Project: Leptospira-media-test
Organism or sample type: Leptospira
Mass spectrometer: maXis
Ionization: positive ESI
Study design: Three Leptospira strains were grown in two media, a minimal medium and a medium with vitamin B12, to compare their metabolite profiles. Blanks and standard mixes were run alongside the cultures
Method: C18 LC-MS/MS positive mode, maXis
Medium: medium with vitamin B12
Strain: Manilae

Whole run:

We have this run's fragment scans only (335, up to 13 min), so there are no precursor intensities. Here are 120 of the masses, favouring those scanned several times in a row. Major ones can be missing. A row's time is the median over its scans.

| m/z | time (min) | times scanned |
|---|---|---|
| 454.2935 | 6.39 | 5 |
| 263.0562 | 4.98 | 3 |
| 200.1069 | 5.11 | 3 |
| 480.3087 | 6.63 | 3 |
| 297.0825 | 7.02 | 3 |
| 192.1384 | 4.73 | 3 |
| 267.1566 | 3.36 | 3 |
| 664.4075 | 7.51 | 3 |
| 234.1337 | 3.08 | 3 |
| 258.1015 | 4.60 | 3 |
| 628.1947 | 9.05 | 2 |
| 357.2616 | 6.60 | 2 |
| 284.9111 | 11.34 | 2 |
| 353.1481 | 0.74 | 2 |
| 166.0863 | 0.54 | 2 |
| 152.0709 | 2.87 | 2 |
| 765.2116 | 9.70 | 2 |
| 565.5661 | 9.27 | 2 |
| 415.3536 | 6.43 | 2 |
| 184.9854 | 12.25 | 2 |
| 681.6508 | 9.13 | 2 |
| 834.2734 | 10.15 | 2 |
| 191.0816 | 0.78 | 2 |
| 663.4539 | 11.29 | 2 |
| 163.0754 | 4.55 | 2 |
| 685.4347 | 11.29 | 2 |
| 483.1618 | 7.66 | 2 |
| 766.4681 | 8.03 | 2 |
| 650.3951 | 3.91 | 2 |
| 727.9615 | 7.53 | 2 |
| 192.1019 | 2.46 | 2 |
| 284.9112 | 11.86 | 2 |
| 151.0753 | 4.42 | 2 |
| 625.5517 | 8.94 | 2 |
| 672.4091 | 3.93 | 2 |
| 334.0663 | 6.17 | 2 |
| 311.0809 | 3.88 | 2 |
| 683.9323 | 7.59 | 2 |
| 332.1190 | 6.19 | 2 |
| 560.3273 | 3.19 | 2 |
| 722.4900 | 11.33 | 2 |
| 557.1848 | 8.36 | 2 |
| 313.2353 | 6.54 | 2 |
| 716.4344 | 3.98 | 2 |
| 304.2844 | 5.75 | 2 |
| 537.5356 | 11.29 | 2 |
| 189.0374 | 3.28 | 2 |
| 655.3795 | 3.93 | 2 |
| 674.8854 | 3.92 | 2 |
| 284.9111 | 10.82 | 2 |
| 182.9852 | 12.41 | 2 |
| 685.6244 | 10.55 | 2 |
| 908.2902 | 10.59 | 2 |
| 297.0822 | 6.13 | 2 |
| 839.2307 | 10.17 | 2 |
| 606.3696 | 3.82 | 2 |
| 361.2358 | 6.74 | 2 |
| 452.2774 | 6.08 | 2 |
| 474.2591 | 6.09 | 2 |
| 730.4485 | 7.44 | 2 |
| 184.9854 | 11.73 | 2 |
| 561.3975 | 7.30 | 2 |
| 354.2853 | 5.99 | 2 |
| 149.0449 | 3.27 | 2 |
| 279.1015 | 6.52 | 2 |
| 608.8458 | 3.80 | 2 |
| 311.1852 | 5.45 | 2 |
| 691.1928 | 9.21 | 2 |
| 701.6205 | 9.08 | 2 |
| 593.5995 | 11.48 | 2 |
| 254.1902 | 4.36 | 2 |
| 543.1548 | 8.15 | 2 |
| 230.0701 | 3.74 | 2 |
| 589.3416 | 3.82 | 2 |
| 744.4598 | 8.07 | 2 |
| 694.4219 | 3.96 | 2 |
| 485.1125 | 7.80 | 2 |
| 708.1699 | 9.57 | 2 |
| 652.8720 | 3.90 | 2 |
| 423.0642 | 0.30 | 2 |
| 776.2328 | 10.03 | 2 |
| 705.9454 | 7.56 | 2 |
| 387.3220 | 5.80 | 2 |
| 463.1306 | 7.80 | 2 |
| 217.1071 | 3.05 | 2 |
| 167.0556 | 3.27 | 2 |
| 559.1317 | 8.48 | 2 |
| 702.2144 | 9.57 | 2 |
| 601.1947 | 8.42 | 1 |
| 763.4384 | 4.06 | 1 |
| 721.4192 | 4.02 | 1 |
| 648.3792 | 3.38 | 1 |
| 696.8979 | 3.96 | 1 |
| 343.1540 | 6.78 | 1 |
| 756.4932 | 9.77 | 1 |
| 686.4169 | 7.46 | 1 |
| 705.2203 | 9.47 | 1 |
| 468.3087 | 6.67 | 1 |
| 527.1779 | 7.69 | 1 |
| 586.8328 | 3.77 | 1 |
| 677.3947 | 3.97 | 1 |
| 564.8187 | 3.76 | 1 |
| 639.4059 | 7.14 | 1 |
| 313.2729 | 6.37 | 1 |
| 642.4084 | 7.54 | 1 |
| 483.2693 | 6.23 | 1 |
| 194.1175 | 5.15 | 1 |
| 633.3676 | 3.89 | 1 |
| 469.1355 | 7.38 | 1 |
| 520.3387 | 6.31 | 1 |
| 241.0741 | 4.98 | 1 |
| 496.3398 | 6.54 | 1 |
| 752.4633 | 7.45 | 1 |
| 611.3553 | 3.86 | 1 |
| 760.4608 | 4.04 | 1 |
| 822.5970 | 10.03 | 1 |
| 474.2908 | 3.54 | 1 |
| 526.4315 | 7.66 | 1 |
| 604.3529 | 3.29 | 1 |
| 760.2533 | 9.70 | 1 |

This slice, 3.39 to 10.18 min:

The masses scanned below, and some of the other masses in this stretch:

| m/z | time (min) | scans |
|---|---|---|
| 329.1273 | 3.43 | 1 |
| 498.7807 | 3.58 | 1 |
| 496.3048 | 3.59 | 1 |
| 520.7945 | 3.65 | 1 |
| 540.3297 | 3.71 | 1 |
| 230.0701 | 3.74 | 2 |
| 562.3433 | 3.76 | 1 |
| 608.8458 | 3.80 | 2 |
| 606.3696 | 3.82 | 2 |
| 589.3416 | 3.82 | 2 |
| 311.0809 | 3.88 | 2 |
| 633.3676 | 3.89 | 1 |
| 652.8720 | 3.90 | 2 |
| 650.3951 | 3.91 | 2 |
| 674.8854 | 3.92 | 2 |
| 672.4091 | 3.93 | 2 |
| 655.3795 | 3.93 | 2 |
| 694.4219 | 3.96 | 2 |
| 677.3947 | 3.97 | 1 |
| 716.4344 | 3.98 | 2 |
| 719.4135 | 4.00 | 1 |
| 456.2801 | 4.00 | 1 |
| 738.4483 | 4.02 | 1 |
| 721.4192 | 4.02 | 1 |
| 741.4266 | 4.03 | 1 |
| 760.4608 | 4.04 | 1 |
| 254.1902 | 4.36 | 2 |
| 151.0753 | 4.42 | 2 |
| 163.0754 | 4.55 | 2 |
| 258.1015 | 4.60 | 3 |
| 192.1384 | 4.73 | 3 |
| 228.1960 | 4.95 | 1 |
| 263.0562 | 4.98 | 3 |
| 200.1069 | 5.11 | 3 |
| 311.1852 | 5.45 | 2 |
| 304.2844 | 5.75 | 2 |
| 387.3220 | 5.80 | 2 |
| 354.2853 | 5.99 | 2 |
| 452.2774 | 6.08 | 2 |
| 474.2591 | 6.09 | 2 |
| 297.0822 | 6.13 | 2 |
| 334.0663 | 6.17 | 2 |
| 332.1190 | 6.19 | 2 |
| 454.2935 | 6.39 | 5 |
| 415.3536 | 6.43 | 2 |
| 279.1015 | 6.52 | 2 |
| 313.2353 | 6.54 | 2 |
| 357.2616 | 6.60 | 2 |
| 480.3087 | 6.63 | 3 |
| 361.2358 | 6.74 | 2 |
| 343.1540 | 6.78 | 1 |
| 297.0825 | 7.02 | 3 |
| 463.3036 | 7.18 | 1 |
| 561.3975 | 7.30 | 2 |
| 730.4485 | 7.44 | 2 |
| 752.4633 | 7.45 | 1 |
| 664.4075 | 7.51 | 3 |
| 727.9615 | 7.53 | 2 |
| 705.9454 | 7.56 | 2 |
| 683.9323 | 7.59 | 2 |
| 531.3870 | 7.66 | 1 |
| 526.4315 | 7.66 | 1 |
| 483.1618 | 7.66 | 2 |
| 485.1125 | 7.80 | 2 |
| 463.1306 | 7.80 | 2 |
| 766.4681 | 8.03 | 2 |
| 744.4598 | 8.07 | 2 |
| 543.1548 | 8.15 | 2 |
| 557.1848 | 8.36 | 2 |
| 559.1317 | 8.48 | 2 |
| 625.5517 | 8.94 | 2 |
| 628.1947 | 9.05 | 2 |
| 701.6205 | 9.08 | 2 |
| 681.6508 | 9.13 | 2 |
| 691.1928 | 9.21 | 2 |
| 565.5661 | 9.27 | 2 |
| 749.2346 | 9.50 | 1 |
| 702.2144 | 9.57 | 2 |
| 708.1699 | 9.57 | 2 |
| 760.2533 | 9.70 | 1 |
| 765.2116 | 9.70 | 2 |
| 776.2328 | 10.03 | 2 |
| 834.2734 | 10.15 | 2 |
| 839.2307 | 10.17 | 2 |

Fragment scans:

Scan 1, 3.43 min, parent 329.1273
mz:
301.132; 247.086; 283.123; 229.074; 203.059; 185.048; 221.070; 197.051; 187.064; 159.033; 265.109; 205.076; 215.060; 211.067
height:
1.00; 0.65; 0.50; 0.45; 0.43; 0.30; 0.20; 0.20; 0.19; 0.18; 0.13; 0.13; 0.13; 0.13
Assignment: Likely metal adduct ion.

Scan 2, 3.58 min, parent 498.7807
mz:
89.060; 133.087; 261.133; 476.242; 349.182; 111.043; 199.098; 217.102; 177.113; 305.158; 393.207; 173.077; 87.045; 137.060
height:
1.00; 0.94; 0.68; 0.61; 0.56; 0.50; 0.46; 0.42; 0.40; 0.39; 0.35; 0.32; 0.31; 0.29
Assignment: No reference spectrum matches. No confident formula. Small ions: 137.060 C8H9O2+, 89.060 C4H9O2+. Commonly read as 89.060 (polyethylene glycol unit), though other structures fit.

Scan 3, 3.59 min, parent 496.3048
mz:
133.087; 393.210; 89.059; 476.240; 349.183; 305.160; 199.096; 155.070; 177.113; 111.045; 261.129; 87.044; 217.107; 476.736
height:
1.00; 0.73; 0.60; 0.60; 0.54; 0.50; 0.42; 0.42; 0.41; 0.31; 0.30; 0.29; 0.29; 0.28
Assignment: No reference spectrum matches. No confident formula. Small ions: 155.070 C8H11O3+, 87.044 C4H7O2+.

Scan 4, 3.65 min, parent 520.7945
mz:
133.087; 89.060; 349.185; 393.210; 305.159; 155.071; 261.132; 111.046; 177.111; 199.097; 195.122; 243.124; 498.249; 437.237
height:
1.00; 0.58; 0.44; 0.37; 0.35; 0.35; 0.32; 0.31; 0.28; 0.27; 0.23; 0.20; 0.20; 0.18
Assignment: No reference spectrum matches. No confident formula. Small ions: 155.071 C8H11O3+, 89.060 C4H9O2+. Commonly read as 89.060 (polyethylene glycol unit), though other structures fit.

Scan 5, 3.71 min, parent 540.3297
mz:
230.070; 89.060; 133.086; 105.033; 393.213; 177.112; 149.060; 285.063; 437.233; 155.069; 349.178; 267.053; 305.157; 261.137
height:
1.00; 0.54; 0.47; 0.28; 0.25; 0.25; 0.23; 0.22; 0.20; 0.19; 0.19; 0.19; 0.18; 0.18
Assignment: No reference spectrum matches. No confident formula. Small ions: 89.060 C4H9O2+. Commonly read as 89.060 (polyethylene glycol unit), though other structures fit.

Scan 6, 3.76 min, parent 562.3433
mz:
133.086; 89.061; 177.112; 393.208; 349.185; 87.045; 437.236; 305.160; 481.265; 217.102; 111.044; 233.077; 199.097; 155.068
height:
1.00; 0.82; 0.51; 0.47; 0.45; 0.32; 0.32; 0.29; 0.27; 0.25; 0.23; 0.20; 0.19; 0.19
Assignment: Ion formula probably C24H52NO13+. This spectrum alone may not be enough to confirm it.

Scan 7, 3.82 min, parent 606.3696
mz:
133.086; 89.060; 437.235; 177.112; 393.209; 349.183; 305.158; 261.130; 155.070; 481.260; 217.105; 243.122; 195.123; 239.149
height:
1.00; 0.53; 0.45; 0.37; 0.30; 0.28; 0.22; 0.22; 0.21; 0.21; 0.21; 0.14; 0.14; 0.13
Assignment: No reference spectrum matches. No confident formula. Small ions: 155.070 C8H11O3+, 89.060 C4H9O2+. Commonly read as 89.060 (polyethylene glycol unit), though other structures fit.

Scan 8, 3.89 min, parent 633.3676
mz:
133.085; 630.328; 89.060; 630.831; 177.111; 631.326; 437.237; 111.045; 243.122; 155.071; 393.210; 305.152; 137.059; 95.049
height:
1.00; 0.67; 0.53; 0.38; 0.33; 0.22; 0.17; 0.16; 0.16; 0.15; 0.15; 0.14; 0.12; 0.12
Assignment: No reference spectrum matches. No confident formula. Small ions: 111.045 C6H7O2+, 95.049 C6H7O+, 89.060 C4H9O2+. Commonly read as 89.060 (polyethylene glycol unit), though other structures fit.

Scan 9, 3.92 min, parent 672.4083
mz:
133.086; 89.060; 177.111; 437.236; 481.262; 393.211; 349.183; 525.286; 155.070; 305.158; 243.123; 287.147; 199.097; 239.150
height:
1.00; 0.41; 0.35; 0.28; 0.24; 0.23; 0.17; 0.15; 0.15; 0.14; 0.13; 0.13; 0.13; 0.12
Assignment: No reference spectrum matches. No confident formula. Small ions: 155.070 C8H11O3+, 133.086 C6H13O3+, 89.060 C4H9O2+. Commonly read as 133.086 (polyethylene glycol unit), 89.060 (polyethylene glycol unit), though other structures fit.

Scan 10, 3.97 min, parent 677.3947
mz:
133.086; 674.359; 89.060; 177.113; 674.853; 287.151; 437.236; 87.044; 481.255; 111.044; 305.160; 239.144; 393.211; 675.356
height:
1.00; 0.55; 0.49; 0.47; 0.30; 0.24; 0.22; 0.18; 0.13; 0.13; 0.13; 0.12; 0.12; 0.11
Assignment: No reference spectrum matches. No confident formula. Small ions: 133.086 C6H13O3+, 111.044 C6H7O2+, 89.060 C4H9O2+, 87.044 C4H7O2+. Commonly read as 133.086 (polyethylene glycol unit), 89.060 (polyethylene glycol unit), though other structures fit.

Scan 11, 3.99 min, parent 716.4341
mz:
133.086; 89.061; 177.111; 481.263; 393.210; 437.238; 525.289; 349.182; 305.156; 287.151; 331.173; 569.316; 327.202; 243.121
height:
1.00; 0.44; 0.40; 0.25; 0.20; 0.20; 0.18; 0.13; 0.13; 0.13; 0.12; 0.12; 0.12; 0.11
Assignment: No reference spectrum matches. No confident formula.

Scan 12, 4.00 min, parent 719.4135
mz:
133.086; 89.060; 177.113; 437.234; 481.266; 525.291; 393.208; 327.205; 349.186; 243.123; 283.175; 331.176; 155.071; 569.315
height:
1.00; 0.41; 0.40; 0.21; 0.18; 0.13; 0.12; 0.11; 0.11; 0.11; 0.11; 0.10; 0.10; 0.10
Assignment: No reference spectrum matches. No confident formula. Small ions: 133.086 C6H13O3+, 89.060 C4H9O2+. Commonly read as 133.086 (polyethylene glycol unit), 89.060 (polyethylene glycol unit), though other structures fit.

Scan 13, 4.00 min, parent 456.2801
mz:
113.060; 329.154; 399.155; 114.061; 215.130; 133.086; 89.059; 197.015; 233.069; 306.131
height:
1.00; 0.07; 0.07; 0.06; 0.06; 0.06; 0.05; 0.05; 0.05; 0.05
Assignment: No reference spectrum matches. No confident formula. Small ions: 113.060 C6H9O2+, 89.059 C4H9O2+.

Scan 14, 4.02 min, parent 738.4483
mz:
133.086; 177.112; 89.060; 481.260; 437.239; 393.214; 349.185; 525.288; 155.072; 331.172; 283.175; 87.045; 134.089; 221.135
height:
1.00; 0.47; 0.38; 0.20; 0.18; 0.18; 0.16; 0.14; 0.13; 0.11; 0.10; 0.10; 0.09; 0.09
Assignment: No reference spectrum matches. No confident formula. Small ions: 133.086 C6H13O3+, 89.060 C4H9O2+. Commonly read as 133.086 (polyethylene glycol unit), 89.060 (polyethylene glycol unit), though other structures fit.

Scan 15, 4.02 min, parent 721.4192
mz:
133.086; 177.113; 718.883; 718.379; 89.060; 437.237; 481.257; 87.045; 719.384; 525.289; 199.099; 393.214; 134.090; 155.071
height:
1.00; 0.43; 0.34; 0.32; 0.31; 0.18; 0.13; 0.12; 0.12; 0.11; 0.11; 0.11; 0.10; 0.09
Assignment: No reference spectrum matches. No confident formula. Small ions: 155.071 C8H11O3+, 133.086 C6H13O3+, 89.060 C4H9O2+, 87.045 C4H7O2+. Commonly read as 133.086 (polyethylene glycol unit), 89.060 (polyethylene glycol unit), though other structures fit.

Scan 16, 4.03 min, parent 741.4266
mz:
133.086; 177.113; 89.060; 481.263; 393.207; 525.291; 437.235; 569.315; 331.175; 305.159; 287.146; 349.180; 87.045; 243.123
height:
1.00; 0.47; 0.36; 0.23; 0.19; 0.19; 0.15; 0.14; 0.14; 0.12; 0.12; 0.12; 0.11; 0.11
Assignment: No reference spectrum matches. No confident formula. Small ions: 133.086 C6H13O3+, 89.060 C4H9O2+, 87.045 C4H7O2+. Commonly read as 133.086 (polyethylene glycol unit), 89.060 (polyethylene glycol unit), though other structures fit.

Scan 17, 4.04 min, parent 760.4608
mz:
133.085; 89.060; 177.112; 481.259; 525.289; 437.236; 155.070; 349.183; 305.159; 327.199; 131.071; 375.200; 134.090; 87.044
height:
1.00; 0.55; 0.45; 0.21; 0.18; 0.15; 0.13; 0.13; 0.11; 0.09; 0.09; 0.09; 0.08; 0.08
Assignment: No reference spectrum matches. No confident formula. Small ions: 155.070 C8H11O3+, 89.060 C4H9O2+, 87.044 C4H7O2+. Commonly read as 89.060 (polyethylene glycol unit), though other structures fit.

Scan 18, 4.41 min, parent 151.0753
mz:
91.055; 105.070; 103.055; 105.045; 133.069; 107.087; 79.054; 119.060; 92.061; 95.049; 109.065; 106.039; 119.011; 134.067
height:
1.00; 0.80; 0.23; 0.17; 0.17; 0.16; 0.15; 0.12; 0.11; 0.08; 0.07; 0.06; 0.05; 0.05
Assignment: Ion formula probably C9H11O2+. This spectrum alone may not be enough to confirm it.
Fragment ions:
- 79.054 = C6H7+ (C3H4O2 lost)
- 91.055 = C7H7+ (C2H4O2 lost)
- 95.049 = C6H7O+ (C3H4O lost)
- 103.055 = C8H7+ (CH4O2 lost)
- 105.070 = C8H9+ (CH2O2 lost)
- 109.065 = C7H9O+ (C2H2O lost)

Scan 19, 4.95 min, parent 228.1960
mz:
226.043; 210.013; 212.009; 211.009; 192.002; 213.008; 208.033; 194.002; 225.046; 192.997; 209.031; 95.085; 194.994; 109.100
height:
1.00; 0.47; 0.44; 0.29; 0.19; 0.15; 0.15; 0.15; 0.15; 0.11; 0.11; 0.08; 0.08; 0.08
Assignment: Ion formula probably C13H26NO2+. This spectrum alone may not be enough to confirm it.

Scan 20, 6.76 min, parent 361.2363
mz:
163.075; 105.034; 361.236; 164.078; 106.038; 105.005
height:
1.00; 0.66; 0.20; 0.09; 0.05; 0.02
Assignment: Ion formula probably C20H34NaO4+. This scan alone may not settle the call.
Fragment ions:
- 105.034 = C7H5O+
- 163.075 = C10H11O2+
- 361.236 = C20H34NaO4+ precursor

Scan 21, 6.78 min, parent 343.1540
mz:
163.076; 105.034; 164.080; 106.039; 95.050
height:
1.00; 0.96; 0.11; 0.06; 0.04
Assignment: Tentatively Di(propylene glycol) dibenzoate, CC(COCC(C)OC(=O)c1ccccc1)OC(=O)c1ccccc1 (C20H22O5, [M+H]+). Class: Benzene and substituted derivatives.
Chance of each structure for C20H22O5 [M+H]+:
- Di(propylene glycol) dibenzoate, CC(COCC(C)OC(=O)c1ccccc1)OC(=O)c1ccccc1 (61%)
- 2-(2-benzoyloxypropoxy)propyl benzoate, CC(COC(=O)c1ccccc1)OCC(C)OC(=O)c1ccccc1 (11%)
- 3-(3-benzoyloxypropoxy)propyl benzoate, O=C(OCCCOCCCOC(=O)c1ccccc1)c1ccccc1 (10%)
- 2-(1-benzoyloxypropan-2-yloxy)propyl benzoate, CC(COC(=O)c1ccccc1)OC(C)COC(=O)c1ccccc1 (9%)
- other (9%)
Fragment ions:
- 105.034 = C7H5O+
- 163.076 = C10H11O2+

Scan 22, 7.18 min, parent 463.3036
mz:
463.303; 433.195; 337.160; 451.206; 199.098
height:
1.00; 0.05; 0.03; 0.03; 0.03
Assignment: Ion formula probably C25H44NaO6+.

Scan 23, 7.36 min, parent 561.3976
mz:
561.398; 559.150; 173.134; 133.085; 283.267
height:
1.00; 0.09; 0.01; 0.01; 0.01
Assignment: Composition C28H58NaO9+; not identified further. This ion alone may not settle the call.

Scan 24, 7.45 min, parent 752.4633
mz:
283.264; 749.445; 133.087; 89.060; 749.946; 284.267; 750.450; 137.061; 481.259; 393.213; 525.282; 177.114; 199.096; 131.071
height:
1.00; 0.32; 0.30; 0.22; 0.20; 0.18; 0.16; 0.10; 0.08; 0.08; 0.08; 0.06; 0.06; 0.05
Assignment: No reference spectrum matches. No confident formula. Small ions: 133.087 C6H13O3+, 131.071 C6H11O3+, 89.060 C4H9O2+. Commonly read as 133.087 (polyethylene glycol unit), 89.060 (polyethylene glycol unit), though other structures fit.

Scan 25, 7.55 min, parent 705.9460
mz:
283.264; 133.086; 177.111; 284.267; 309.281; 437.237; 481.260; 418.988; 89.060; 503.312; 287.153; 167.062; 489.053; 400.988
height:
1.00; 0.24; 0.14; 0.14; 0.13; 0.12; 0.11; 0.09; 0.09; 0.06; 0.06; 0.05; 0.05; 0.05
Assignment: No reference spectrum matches. No confident formula. Small ions: 133.086 C6H13O3+, 89.060 C4H9O2+. Commonly read as 133.086 (polyethylene glycol unit), though other structures fit.

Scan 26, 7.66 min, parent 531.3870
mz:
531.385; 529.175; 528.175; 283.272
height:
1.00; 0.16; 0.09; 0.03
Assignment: Composition C27H56NaO8+; not identified further. This ion alone may not settle the call.

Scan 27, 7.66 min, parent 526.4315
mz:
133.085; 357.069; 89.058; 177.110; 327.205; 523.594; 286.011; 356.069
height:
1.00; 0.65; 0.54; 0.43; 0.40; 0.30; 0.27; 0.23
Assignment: Composition C27H60NO8+; not identified further. This scan alone may not settle the call.

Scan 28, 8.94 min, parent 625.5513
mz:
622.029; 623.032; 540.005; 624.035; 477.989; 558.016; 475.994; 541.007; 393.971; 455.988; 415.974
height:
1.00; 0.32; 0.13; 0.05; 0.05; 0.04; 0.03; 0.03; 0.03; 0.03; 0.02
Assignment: Composition C37H73N2O5+; not identified further. Some main peaks are unassigned, so the spectrum may be mixed.

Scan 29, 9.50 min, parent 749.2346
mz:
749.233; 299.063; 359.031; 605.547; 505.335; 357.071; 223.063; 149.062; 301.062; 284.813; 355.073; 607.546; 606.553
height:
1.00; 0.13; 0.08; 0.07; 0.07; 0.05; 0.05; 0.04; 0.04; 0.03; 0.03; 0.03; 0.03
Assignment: Likely siloxane background ion. This scan alone may not settle the call.

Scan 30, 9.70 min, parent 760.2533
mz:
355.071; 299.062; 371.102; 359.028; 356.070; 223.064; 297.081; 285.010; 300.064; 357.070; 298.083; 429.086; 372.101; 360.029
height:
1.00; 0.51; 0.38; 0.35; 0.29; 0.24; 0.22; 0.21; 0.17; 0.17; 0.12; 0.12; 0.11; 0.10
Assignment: Likely siloxane background ion.

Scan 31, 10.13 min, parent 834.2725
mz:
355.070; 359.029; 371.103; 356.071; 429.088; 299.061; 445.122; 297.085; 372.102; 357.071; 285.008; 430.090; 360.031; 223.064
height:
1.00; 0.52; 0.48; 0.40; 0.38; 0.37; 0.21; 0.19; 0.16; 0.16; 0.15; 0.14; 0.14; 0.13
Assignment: Likely siloxane background ion.

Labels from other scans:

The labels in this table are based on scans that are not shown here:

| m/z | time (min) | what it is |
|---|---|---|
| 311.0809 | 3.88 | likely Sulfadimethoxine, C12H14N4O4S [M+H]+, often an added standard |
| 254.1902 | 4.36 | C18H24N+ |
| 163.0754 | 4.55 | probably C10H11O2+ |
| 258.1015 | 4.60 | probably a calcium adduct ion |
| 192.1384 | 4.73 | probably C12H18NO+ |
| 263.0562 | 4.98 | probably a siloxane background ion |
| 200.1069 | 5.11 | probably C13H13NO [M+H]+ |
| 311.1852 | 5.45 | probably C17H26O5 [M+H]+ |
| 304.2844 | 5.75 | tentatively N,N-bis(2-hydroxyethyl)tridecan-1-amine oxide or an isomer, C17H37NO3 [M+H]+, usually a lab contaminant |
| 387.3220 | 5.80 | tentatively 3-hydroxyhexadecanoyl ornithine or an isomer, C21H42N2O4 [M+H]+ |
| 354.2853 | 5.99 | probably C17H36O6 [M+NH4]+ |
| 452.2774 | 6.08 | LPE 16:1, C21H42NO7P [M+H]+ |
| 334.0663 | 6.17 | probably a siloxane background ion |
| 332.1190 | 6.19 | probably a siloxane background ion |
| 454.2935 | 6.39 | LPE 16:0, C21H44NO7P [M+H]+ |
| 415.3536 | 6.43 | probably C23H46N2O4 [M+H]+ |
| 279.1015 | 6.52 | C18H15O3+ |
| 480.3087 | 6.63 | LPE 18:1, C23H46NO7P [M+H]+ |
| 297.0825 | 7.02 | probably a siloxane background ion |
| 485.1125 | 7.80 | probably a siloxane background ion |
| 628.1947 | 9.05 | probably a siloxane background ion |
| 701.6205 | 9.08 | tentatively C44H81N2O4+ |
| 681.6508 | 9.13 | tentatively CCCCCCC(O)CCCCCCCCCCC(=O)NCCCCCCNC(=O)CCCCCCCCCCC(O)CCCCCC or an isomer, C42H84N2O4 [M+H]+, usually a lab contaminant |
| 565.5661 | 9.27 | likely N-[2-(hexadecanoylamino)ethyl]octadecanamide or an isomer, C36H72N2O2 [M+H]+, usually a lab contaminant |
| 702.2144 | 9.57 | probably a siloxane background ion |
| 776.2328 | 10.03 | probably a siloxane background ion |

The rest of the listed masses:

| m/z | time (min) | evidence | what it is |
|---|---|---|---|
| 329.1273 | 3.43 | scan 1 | probably a metal adduct ion |
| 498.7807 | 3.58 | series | probably a PEG-type polymer or detergent, one of a series 44.026 Da apart in neutral mass |
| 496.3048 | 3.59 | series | probably a PEG-type polymer or detergent, one of a series 44.026 Da apart in neutral mass |
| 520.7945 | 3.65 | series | probably a PEG-type polymer or detergent, one of a series 44.026 Da apart in neutral mass |
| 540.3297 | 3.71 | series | probably a PEG-type polymer or detergent, one of a series 44.026 Da apart in neutral mass |
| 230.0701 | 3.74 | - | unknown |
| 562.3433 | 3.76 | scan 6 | tentatively C24H52NO13+, in a PEG-type series, so probably a contaminant |
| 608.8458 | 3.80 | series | probably a PEG-type polymer or detergent, one of a series 44.026 Da apart in neutral mass |
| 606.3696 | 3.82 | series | probably a PEG-type polymer or detergent, one of a series 44.026 Da apart in neutral mass |
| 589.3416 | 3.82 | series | probably a PEG-type polymer or detergent, one of a series 44.026 Da apart in neutral mass |
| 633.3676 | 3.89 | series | probably a PEG-type polymer or detergent, one of a series 44.026 Da apart in neutral mass |
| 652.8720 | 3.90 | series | probably a PEG-type polymer or detergent, one of a series 44.026 Da apart in neutral mass |
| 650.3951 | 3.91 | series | probably a PEG-type polymer or detergent, one of a series 44.026 Da apart in neutral mass |
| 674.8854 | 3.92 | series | probably a PEG-type polymer or detergent, one of a series 44.026 Da apart in neutral mass |
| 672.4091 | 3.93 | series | probably a PEG-type polymer or detergent, one of a series 44.026 Da apart in neutral mass |
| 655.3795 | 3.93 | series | probably a PEG-type polymer or detergent, one of a series 44.026 Da apart in neutral mass |
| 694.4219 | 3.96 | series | probably a PEG-type polymer or detergent, one of a series 44.026 Da apart in neutral mass |
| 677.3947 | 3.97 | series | probably a PEG-type polymer or detergent, one of a series 44.026 Da apart in neutral mass |
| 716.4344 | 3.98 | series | probably a PEG-type polymer or detergent, one of a series 44.026 Da apart in neutral mass |
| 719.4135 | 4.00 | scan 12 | unknown |
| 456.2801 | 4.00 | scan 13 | unknown |
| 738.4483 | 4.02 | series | probably a PEG-type polymer or detergent, one of a series 44.026 Da apart in neutral mass |
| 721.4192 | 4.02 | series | probably a PEG-type polymer or detergent, one of a series 44.026 Da apart in neutral mass |
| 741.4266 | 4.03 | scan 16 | unknown |
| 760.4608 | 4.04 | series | probably a PEG-type polymer or detergent, one of a series 44.026 Da apart in neutral mass |
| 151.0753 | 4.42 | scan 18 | tentatively C9H11O2+ |
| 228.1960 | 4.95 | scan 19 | tentatively C13H26NO2+ |
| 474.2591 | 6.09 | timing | probably [M+Na]+ of the molecule that gives 452.2774 (LPE 16:1) |
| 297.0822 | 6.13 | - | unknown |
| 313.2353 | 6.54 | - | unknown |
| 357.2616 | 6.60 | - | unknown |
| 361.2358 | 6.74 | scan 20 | tentatively C20H34NaO4+ |
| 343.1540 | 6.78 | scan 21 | tentatively Di(propylene glycol) dibenzoate, C20H22O5 [M+H]+, usually a lab contaminant |
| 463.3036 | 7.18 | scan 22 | tentatively C25H44NaO6+ |
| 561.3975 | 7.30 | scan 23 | probably C28H58NaO9+ |
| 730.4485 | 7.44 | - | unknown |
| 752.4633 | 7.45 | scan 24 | unknown |
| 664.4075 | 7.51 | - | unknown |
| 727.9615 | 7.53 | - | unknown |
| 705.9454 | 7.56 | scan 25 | unknown |
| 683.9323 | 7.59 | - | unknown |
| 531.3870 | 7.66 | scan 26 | probably C27H56NaO8+ |
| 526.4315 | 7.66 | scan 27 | probably C27H60NO8+ |
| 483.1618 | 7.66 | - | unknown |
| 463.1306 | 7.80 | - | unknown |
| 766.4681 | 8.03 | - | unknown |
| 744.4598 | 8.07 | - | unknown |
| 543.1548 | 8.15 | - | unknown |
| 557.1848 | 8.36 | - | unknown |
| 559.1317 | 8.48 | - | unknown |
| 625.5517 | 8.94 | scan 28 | probably C37H73N2O5+ (the spectrum may be mixed) |
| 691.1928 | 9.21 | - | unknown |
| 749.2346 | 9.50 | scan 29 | probably a siloxane background ion |
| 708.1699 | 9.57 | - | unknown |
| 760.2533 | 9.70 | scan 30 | probably a siloxane background ion |
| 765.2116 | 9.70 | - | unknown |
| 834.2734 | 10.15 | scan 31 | probably a siloxane background ion |
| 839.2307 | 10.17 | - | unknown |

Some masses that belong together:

- At 6.08 min, 2 masses probably come from one molecule, LPE 16:1 (C21H42NO7P): 452.2774 [M+H]+ and 474.2591 [M+Na]+.